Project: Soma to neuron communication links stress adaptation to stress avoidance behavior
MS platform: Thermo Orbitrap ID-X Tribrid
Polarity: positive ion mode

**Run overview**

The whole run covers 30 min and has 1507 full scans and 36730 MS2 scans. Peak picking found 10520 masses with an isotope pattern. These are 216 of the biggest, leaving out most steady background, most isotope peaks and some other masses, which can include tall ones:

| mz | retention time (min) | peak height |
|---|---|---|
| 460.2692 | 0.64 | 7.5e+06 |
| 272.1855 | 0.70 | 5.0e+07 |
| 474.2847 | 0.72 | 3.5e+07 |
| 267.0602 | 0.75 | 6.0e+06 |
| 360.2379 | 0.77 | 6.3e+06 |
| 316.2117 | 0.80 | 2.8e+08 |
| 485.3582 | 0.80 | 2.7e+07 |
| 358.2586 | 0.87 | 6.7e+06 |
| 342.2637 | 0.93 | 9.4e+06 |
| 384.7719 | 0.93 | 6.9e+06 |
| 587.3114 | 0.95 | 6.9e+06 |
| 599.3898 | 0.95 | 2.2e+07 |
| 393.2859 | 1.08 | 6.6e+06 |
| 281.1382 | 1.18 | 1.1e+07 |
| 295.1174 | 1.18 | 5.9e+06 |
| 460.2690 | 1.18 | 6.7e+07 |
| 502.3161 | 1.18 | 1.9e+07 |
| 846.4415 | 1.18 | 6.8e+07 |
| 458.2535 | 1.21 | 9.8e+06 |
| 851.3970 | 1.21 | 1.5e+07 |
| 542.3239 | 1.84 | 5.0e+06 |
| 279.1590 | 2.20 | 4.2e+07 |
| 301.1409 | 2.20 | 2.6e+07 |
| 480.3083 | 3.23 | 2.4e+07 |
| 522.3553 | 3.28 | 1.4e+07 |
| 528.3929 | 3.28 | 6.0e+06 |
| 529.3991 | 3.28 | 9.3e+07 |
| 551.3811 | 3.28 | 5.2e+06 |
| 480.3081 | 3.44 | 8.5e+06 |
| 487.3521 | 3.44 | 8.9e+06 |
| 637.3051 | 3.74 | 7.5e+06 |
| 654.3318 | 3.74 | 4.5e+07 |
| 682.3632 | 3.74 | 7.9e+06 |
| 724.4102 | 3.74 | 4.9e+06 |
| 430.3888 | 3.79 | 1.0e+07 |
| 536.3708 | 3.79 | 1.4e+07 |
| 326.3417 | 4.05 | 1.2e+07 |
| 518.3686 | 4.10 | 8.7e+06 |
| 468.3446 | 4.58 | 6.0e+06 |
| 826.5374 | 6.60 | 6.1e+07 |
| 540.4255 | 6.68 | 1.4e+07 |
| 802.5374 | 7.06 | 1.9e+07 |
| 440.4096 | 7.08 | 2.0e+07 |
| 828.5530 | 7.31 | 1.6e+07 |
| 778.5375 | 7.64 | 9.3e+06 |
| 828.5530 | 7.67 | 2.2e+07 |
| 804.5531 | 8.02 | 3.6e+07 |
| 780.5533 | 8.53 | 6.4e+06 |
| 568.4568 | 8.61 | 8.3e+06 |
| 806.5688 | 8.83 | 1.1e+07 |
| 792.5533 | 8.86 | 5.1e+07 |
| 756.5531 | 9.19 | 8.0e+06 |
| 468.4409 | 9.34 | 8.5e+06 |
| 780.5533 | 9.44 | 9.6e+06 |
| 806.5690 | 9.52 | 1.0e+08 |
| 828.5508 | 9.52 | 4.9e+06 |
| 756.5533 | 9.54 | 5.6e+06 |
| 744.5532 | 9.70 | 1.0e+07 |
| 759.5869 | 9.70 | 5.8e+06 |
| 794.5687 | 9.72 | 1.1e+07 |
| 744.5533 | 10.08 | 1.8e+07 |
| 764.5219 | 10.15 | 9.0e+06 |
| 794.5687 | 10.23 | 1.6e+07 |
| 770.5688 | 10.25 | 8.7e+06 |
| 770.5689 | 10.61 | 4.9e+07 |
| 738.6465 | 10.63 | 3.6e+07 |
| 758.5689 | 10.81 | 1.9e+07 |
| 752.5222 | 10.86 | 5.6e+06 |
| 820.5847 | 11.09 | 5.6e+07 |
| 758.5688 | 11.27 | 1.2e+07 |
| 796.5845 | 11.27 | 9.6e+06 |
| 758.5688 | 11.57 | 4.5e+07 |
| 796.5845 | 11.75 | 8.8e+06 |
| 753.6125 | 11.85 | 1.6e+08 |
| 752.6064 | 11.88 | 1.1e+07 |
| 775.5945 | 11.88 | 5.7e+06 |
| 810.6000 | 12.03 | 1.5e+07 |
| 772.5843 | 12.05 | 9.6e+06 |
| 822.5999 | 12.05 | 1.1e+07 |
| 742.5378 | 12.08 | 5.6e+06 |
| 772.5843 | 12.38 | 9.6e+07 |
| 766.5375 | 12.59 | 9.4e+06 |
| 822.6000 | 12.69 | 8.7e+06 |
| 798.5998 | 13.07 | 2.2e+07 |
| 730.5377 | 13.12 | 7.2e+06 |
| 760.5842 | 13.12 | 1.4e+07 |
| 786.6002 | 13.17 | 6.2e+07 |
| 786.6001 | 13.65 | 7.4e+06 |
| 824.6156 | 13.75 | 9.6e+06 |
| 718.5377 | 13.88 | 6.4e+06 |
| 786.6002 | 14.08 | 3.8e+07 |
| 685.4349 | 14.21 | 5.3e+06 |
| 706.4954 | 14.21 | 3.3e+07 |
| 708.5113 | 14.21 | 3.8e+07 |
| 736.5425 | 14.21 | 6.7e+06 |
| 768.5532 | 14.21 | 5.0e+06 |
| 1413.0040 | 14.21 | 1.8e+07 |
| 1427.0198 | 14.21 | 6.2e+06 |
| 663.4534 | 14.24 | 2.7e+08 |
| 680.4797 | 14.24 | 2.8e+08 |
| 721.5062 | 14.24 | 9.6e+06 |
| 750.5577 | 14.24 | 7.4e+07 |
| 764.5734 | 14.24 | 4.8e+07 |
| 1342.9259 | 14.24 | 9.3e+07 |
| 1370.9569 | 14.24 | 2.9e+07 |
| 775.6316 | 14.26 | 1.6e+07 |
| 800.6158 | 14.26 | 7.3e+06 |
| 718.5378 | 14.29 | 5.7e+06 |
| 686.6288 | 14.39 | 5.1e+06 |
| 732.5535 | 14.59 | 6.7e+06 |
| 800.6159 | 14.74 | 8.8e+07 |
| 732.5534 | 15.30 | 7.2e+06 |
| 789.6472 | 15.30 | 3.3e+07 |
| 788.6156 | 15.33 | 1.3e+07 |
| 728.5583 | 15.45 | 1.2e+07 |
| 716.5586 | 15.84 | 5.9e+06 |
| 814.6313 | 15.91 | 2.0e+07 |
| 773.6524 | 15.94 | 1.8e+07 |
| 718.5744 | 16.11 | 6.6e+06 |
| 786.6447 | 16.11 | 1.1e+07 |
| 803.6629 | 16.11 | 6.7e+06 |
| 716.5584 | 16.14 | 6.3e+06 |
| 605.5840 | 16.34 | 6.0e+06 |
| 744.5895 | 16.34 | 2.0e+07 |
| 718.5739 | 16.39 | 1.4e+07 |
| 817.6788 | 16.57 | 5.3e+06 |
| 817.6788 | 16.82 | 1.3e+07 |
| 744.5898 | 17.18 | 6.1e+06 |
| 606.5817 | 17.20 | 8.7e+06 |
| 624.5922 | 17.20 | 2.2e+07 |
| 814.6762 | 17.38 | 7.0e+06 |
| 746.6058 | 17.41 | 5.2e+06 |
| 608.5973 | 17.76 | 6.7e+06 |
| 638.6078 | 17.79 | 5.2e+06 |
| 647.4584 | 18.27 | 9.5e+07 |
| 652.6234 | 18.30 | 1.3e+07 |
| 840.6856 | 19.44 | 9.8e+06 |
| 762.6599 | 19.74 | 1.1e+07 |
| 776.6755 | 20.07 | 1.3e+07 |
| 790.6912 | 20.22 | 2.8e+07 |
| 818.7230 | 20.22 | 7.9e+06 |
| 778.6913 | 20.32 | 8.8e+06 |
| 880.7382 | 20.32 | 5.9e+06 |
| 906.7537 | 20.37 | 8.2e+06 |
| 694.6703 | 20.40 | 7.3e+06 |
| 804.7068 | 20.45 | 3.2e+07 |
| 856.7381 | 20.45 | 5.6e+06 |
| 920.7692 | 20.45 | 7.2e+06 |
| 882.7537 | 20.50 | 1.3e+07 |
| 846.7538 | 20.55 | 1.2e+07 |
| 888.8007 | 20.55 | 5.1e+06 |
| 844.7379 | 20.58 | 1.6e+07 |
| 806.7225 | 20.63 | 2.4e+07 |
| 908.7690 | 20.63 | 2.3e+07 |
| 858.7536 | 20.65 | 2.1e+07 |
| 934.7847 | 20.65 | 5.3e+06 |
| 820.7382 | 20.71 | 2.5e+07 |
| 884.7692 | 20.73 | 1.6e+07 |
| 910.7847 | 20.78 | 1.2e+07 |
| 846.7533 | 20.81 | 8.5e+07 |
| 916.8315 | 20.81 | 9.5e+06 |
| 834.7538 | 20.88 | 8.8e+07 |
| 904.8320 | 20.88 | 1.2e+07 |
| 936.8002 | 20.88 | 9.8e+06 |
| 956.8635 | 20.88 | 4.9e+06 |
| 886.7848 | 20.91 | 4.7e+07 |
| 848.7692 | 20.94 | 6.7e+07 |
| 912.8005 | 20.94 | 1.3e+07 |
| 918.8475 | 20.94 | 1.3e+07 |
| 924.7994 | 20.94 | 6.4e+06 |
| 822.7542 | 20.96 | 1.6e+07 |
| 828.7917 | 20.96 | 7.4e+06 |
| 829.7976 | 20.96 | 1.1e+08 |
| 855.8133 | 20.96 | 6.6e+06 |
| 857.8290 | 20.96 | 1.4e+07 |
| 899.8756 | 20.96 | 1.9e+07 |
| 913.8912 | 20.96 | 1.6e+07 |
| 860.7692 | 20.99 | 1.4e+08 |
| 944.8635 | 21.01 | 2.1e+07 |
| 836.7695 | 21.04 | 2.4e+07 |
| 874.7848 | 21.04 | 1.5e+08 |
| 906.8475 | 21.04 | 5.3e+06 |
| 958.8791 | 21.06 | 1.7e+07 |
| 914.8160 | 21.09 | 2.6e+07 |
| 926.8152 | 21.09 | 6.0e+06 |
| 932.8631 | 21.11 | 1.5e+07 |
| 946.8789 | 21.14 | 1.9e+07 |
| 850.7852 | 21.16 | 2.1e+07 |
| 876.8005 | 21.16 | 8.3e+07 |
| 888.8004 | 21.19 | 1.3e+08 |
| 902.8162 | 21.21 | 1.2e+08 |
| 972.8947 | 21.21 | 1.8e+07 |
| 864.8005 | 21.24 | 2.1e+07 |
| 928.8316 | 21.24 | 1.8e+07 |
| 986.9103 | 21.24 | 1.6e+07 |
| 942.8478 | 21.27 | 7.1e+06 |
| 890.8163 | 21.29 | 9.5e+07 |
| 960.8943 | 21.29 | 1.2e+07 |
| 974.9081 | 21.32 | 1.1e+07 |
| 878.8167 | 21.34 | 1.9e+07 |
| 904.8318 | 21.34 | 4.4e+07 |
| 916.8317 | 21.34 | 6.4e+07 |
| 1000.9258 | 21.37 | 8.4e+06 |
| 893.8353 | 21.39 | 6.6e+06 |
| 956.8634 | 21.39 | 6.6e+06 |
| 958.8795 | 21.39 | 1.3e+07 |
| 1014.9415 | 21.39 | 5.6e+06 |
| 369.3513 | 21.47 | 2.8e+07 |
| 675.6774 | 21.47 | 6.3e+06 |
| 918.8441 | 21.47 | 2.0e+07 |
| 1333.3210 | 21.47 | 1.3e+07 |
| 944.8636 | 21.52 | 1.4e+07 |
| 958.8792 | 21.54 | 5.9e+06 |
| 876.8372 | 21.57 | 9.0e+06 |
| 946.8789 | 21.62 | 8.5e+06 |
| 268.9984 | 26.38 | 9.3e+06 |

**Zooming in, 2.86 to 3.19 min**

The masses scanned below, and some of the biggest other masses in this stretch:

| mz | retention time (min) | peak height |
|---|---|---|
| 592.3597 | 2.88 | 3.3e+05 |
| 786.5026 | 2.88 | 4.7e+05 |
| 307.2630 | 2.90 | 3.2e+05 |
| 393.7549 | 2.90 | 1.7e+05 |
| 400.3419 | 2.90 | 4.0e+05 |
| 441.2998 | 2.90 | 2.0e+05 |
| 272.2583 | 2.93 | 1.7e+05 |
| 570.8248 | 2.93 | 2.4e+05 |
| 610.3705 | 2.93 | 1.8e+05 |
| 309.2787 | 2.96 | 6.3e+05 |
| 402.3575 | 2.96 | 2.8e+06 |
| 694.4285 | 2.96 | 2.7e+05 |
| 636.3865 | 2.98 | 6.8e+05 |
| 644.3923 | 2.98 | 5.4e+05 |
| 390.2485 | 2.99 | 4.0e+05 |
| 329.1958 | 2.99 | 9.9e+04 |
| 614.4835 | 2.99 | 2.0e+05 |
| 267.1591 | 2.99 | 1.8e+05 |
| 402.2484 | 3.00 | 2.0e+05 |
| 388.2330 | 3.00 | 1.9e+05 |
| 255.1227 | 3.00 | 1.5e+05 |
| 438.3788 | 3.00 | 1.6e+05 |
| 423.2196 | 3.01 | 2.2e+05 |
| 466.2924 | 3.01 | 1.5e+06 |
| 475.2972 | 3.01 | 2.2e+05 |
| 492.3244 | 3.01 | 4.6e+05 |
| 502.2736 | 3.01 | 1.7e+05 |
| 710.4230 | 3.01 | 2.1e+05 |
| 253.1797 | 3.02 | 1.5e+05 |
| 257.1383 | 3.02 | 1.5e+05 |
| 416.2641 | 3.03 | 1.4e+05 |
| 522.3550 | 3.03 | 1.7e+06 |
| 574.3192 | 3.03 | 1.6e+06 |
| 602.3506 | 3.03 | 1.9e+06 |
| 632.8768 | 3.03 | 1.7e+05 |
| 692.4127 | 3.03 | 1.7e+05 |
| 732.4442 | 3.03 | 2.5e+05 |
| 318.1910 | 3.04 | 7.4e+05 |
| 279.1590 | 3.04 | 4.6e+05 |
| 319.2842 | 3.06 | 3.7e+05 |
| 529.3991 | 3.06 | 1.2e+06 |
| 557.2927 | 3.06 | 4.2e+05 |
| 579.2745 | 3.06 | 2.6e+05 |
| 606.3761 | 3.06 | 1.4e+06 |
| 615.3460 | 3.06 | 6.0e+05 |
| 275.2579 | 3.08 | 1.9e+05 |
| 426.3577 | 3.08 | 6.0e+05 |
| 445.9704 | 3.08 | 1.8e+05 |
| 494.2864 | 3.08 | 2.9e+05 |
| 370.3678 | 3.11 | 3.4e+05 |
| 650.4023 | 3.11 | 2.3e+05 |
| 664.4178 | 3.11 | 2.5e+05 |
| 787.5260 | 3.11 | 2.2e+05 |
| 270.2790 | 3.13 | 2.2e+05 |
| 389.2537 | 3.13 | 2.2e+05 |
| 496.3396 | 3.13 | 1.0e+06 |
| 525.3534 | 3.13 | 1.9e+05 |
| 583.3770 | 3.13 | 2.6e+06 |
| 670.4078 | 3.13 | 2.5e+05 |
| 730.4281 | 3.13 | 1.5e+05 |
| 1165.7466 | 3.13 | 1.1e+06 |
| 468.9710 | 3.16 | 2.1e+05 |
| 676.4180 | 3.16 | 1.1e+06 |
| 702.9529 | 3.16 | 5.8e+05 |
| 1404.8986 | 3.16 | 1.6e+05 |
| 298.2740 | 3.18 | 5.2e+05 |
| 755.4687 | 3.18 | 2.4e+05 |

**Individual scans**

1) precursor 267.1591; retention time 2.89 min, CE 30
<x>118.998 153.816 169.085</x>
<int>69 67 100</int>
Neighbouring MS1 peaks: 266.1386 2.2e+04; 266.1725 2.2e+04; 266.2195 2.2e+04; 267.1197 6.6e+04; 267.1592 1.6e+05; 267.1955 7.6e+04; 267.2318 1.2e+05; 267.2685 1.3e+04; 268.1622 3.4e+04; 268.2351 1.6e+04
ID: Ion formula probably C15H23O4+. The spectrum may be mixed.

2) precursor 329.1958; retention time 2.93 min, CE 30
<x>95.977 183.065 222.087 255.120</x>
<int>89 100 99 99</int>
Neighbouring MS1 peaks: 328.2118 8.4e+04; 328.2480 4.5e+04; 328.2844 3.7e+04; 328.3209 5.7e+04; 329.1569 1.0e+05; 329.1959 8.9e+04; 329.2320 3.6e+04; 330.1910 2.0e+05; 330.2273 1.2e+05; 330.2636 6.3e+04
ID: Ion formula probably C17H29O6+. Another ion of the same compound would help confirm this. The spectrum may be mixed.

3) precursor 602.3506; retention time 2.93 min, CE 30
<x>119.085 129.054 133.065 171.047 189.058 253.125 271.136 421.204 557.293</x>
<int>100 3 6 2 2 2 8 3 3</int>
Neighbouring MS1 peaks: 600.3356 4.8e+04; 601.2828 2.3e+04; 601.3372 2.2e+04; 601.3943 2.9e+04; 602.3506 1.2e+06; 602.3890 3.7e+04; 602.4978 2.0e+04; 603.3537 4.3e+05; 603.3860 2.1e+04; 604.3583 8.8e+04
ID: Candidate ion formulas, none certain: C34H52NO6S+ 0.80. If C34H52NO6S+: peaks explained: 271.136 C14H23O3S+, 133.065 C9H9O+, 119.085 C9H11+.

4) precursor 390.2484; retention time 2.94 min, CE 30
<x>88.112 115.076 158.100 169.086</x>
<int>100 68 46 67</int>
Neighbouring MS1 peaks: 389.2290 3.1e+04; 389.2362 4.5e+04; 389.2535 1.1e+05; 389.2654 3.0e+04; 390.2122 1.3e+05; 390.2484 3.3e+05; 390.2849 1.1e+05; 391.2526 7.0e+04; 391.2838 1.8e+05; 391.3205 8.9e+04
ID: Ion formula probably C19H36NO7+.
Peak assignments: 88.112 C5H14N+ | 115.076 C6H11O2+ | 169.086 C9H13O3+

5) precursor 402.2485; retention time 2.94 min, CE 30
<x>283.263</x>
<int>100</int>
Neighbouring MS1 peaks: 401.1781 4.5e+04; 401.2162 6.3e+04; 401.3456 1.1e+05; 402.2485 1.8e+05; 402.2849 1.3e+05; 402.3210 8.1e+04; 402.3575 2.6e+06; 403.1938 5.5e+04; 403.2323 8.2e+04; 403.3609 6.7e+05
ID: Ion formula probably C20H36NO7+. Another ion of the same compound would help confirm this. The spectrum may be mixed.
Peak assignments: 283.263 C18H35O2+

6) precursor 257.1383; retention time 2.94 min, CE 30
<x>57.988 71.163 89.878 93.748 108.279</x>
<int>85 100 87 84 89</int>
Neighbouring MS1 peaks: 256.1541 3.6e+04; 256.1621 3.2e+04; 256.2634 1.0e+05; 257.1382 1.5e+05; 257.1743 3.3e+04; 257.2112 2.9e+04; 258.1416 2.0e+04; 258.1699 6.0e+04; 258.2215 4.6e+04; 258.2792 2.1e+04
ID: Composition C13H21O5+; not identified further. Another ion of the same compound would help confirm this. Some main peaks are unassigned, so the spectrum may be mixed.

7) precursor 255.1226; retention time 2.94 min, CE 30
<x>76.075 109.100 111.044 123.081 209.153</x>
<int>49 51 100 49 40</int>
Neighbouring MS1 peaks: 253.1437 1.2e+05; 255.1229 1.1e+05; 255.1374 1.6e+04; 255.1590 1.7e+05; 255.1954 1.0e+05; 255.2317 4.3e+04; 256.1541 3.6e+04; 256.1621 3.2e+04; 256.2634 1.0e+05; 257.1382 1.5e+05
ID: Composition C13H19O5+; not identified further. A better scan would help confirm this. The spectrum may be mixed.
Peak assignments: 109.100 C8H13+ | 111.044 C6H7O2+ | 123.081 C8H11O+

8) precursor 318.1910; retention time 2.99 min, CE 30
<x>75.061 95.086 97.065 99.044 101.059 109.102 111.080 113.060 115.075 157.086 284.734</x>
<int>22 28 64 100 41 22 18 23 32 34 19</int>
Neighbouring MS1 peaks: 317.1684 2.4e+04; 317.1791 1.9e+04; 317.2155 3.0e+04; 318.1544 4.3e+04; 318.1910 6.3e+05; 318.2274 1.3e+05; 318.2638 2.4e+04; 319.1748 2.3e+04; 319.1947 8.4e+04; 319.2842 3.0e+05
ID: Composition C15H28NO6+; not identified further.
Peak assignments: 95.086 C7H11+ | 97.065 C6H9O+ | 99.044 C5H7O2+ | 101.059 C5H9O2+ | 109.102 C8H13+ | 111.080 C7H11O+ | 113.060 C6H9O2+ | 115.075 C6H11O2+ | 157.086 C8H13O3+

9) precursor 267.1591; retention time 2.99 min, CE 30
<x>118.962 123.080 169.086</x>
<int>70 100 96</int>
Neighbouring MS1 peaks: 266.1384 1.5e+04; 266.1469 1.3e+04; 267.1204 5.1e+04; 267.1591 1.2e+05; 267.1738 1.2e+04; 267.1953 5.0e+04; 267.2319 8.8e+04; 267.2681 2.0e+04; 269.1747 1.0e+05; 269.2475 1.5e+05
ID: Composition C15H23O4+; not identified further.
Peak assignments: 123.080 C8H11O+ | 169.086 C9H13O3+ loss of C6H10O

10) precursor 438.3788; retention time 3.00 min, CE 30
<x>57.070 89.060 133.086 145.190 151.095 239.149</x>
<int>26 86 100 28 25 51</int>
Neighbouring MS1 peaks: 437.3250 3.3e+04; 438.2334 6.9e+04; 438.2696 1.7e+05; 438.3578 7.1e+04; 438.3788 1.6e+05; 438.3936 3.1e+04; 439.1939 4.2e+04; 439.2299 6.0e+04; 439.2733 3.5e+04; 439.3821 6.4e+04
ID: Likely formula C23H48O6 ([M+NH4]+, ion C23H52NO6+). Likely class: Organooxygen compounds. The spectrum may be mixed.
Peak assignments: 57.070 C4H9+ | 151.095 C6H15O4+ | 239.149 C10H23O6+
Possible structures for C23H48O6 [M+NH4]+ (probability): 2-[2-[2-[2-(2-tridecoxyethoxy)ethoxy]ethoxy]ethoxy]ethanol, CCCCCCCCCCCCCOCCOCCOCCOCCOCCO (0.13) | CCCCCCCCCCCC(C)OCCOCCOCCOCCOCCO (in silico) (0.08) | CCCCCCCC(CCCCC)OCCOCCOCCOCCOCCO (0.03) | none of these (0.76)

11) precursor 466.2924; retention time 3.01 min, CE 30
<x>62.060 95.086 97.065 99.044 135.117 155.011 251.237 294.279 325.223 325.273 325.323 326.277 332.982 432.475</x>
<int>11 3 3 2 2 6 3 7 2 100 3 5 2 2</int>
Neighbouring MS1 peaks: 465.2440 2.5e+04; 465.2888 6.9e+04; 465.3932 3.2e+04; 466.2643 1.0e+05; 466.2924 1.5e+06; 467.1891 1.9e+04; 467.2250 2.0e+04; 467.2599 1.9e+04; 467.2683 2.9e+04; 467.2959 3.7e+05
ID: Level 3: LPE 17:1 | C22H44NO7P | [M+H]+. Double-bond position and branching are not determined.
Peak assignments: 62.060 C2H8NO+ | 294.279 C19H36NO+ | 325.273 C20H37O3+

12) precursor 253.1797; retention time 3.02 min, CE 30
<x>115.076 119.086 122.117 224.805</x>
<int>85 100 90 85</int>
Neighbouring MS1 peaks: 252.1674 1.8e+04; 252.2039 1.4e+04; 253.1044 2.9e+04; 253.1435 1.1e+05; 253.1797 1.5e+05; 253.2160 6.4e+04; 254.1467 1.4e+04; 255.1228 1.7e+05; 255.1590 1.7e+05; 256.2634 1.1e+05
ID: Composition C15H25O3+; not identified further.
Peak assignments: 115.076 C6H11O2+ | 119.086 C9H11+
Possible structures for C15H24O3 [M+H]+ (probability): Bisacurone, CC(C)=CC(=O)CC(C)C1C=CC(C)(O)C(O)C1 (0.26) | none of these (0.74)

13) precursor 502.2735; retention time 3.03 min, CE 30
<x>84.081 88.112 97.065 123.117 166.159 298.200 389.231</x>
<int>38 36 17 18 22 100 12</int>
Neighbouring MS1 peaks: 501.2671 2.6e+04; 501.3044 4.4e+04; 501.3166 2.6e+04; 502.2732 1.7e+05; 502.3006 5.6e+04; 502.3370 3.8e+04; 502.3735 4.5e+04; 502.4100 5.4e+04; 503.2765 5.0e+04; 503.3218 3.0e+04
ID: Low-mass fragments fit 166.159 C11H20N+, 123.117 C9H15+, 97.065 C6H9O+, 88.112 C5H14N+, 84.081 C5H10N+. Possible markers: 84.081 (lysine or pipecolate immonium). Candidate ion formulas, none certain: C27H40N3O4S+ 0.49. The spectrum may be mixed.

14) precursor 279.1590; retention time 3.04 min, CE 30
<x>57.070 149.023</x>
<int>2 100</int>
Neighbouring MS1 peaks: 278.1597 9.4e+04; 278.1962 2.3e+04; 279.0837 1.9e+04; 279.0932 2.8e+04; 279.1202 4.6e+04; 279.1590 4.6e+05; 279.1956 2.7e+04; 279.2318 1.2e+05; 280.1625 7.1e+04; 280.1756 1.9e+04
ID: Likely formula C16H22O4 ([M+H]+, ion C16H23O4+). Likely class: Benzene and substituted derivatives.
Peak assignments: 149.023 C8H5O3+

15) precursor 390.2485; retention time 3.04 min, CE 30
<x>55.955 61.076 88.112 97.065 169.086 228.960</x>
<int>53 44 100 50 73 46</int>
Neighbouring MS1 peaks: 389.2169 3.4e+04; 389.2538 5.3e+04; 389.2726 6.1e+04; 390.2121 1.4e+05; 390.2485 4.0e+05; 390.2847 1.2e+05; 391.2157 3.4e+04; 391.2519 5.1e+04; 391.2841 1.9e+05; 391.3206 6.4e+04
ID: Ion formula probably C19H36NO7+. A better scan would help confirm this.
Peak assignments: 88.112 C5H14N+ | 97.065 C6H9O+ | 169.086 C9H13O3+

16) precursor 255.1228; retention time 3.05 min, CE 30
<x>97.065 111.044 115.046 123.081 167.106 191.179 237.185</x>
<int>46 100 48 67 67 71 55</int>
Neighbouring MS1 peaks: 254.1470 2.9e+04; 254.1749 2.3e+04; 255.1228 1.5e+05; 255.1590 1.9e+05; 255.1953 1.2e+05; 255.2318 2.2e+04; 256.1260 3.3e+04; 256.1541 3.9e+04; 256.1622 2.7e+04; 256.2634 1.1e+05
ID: Composition C13H19O5+; not identified further. A better scan would help confirm this. The spectrum may be mixed.
Peak assignments: 97.065 C6H9O+ | 111.044 C6H7O2+ | 123.081 C8H11O+ | 167.106 C10H15O2+ loss of C3H4O3

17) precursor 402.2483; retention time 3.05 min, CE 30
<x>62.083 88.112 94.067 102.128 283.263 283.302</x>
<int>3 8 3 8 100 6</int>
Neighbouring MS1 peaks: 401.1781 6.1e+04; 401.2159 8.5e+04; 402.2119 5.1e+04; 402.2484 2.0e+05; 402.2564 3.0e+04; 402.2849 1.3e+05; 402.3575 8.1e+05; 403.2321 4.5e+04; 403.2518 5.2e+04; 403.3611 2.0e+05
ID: Ion formula probably C20H36NO7+. Another ion of the same compound would help confirm this. The spectrum may be mixed.
Peak assignments: 88.112 C5H14N+ | 102.128 C6H16N+ | 283.263 C18H35O2+

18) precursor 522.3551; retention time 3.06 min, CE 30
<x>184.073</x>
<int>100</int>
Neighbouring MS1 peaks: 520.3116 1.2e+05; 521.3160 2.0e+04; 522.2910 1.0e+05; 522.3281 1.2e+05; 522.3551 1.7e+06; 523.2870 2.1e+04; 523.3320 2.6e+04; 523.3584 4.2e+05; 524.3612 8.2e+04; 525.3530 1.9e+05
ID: Composition C26H53NO7P+; not identified further. Likely class: Glycerophospholipids.
Peak assignments: 184.073 C5H15NO4P+

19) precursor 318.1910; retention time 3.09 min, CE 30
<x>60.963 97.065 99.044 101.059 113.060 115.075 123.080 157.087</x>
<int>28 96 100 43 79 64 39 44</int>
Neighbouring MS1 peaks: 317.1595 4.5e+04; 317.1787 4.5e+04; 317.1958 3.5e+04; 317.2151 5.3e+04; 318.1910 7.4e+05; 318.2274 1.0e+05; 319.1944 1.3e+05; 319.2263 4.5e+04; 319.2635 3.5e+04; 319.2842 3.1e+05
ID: Ion formula probably C15H28NO6+.
Peak assignments: 97.065 C6H9O+ | 99.044 C5H7O2+ | 101.059 C5H9O2+ | 113.060 C6H9O2+ | 115.075 C6H11O2+ | 123.080 C8H11O+

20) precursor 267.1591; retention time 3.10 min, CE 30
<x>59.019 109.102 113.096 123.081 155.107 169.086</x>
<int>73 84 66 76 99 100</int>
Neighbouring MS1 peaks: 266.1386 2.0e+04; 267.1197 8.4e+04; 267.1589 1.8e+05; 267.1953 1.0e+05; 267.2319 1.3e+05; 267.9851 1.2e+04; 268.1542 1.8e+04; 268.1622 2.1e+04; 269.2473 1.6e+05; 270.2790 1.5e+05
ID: Ion formula probably C15H23O4+. The spectrum may be mixed.
Peak assignments: 113.096 C7H13O+ | 123.081 C8H11O+ | 155.107 C9H15O2+ | 169.086 C9H13O3+ loss of C6H10O
Possible structures for C15H22O4 [M+H]+ (probability): Leptospermone, CC(C)CC(=O)C1C(=O)C(C)(C)C(=O)C(C)(C)C1=O (0.10) | none of these (0.90)

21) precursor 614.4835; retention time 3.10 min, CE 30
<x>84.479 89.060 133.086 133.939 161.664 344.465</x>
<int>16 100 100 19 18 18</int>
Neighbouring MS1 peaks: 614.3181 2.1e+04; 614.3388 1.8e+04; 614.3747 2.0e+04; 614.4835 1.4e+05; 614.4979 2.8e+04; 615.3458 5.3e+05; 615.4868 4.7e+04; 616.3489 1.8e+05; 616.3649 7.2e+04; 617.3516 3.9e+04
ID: Likely formula C31H64O10 ([M+NH4]+, ion C31H68NO10+). Likely class: Organooxygen compounds.
Peak assignments: 89.060 C4H9O2+ | 133.086 C6H13O3+
Possible structures for C31H64O10 [M+NH4]+ (probability): CCCCCCCCCCCCCOCCOCCOCCOCCOCCOCCOCCOCCOCCO (0.18) | none of these (0.82)

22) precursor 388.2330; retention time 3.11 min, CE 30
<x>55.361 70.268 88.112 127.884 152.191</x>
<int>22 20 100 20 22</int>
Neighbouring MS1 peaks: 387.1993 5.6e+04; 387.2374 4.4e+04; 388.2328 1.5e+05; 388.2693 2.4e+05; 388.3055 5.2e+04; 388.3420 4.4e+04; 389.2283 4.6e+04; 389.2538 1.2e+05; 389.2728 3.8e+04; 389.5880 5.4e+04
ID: Ion formula probably C19H34NO7+. Another ion of the same compound would help confirm this. The spectrum may be mixed.
Peak assignments: 88.112 C5H14N+

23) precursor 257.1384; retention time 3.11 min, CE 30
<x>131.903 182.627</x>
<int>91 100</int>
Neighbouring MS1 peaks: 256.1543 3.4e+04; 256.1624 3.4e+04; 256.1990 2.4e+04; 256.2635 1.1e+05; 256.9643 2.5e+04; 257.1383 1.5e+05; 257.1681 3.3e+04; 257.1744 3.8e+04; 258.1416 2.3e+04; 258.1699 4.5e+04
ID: Ion formula probably C13H21O5+. Another ion of the same compound would help confirm this. Some main peaks are unassigned, so the spectrum may be mixed.

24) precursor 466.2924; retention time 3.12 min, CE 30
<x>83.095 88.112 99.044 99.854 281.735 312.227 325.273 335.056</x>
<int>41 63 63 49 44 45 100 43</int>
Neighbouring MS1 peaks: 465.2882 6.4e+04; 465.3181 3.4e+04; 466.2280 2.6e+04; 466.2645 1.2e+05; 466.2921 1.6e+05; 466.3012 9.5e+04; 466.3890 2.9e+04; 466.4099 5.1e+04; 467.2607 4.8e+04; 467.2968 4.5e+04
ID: Ion formula probably C22H45NO7P+. The spectrum may be mixed.
Peak assignments: 88.112 C5H14N+ | 99.044 C5H7O2+ | 325.273 C20H37O3+

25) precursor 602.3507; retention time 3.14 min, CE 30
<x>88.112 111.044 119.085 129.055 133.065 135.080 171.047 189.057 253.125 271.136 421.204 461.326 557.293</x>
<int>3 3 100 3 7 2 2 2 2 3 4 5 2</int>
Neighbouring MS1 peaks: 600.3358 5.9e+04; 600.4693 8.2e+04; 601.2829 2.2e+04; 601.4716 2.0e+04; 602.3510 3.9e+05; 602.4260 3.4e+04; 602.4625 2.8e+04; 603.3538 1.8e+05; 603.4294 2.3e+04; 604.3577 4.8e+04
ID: Low-mass fragments fit 119.085 C9H11+. Candidate ion formulas, none certain: C34H52NO6S+ 0.42.

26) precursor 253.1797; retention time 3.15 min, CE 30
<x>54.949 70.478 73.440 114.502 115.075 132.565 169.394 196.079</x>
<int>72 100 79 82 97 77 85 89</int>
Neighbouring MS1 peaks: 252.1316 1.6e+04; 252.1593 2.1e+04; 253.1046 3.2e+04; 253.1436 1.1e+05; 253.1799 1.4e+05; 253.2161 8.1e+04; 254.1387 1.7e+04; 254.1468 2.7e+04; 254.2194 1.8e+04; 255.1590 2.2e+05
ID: Ion formula probably C15H25O3+. Some main peaks are unassigned, so the spectrum may be mixed. The spectrum may be mixed.

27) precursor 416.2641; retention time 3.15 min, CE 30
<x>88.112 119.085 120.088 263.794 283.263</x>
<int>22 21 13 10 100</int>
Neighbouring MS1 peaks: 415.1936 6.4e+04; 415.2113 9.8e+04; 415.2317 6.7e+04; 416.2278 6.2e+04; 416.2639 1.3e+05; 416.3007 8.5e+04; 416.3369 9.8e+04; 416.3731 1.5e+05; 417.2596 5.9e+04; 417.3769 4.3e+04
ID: Low-mass fragments fit 88.112 C5H14N+. The spectrum may be mixed.

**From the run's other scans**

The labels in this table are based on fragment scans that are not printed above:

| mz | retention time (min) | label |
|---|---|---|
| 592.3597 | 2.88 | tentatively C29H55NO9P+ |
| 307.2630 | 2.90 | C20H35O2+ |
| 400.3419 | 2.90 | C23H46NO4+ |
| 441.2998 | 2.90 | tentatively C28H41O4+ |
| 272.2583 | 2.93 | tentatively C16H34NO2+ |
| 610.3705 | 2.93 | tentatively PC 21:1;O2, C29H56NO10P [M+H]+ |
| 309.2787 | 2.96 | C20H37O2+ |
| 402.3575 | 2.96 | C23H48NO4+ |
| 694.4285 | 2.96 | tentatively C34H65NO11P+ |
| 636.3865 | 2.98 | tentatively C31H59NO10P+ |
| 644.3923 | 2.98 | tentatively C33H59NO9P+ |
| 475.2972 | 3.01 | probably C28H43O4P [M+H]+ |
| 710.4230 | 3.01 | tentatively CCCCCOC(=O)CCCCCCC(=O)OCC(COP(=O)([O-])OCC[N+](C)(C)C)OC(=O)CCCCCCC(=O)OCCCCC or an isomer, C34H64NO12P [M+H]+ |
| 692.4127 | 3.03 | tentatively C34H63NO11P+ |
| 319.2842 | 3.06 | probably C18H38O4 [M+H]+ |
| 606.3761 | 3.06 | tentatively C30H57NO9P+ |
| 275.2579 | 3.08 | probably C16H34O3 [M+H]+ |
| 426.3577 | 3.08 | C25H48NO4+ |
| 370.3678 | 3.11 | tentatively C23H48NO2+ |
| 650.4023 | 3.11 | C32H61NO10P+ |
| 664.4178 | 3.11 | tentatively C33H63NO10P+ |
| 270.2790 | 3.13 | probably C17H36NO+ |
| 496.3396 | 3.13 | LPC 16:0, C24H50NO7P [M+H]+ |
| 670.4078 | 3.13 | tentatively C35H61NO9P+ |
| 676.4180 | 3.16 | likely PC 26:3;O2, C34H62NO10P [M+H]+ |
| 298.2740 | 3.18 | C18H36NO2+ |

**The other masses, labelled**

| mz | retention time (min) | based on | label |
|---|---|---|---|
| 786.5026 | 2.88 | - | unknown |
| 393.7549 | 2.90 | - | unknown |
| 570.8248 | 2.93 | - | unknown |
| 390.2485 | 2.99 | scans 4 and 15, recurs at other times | tentatively C19H36NO7+ (perhaps background, or a peak's tail) |
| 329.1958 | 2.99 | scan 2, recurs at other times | tentatively C17H29O6+ (the spectrum may be mixed) (perhaps background, or a peak's tail) |
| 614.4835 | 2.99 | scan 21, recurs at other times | probably C31H64O10 [M+NH4]+ (perhaps background, or a peak's tail) |
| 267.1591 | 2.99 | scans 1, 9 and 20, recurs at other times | tentatively C15H23O4+ (the spectrum may be mixed) (perhaps background, or a peak's tail) |
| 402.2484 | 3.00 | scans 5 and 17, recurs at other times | tentatively C20H36NO7+ (the spectrum may be mixed) (perhaps background, or a peak's tail) |
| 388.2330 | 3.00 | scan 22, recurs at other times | tentatively C19H34NO7+ (the spectrum may be mixed) (perhaps background, or a peak's tail) |
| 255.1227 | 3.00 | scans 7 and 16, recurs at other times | probably C13H19O5+ (the spectrum may be mixed) (perhaps background, or a peak's tail) |
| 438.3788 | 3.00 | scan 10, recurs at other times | probably C23H48O6 [M+NH4]+ (the spectrum may be mixed) (perhaps background, or a peak's tail) |
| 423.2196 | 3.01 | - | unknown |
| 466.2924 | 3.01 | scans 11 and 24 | LPE 17:1, C22H44NO7P [M+H]+ |
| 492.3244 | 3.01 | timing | probably [M+NH4]+ of the molecule that gives 475.2972 (C28H43O4P) |
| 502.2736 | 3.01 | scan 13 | unknown |
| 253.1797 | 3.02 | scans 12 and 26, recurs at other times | C15H25O3+ (perhaps background, or a peak's tail) |
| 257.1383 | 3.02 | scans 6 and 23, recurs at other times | probably C13H21O5+ (the spectrum may be mixed) (perhaps background, or a peak's tail) |
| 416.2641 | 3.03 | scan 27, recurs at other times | unknown (perhaps background, or a peak's tail) |
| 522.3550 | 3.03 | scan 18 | C26H53NO7P+ |
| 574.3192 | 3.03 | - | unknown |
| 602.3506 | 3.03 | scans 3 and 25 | unknown |
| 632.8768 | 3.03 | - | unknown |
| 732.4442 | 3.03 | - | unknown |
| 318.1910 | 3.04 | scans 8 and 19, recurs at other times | C15H28NO6+ (perhaps background, or a peak's tail) |
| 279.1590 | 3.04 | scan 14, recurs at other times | probably C16H22O4 [M+H]+ (perhaps background, or a peak's tail) |
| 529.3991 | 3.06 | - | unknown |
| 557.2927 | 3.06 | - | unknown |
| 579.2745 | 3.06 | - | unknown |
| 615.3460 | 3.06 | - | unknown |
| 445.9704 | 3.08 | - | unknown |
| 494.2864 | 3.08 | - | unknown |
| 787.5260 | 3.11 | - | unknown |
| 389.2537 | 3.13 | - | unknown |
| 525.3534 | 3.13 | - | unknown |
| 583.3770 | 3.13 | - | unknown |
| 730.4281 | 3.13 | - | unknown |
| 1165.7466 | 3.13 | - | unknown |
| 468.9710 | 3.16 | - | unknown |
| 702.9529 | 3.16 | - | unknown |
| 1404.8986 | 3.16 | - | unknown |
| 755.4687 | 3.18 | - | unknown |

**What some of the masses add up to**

- At 3.01 min, 2 masses probably come from one molecule, C28H43O4P: 475.2972 [M+H]+ and 492.3244 [M+NH4]+.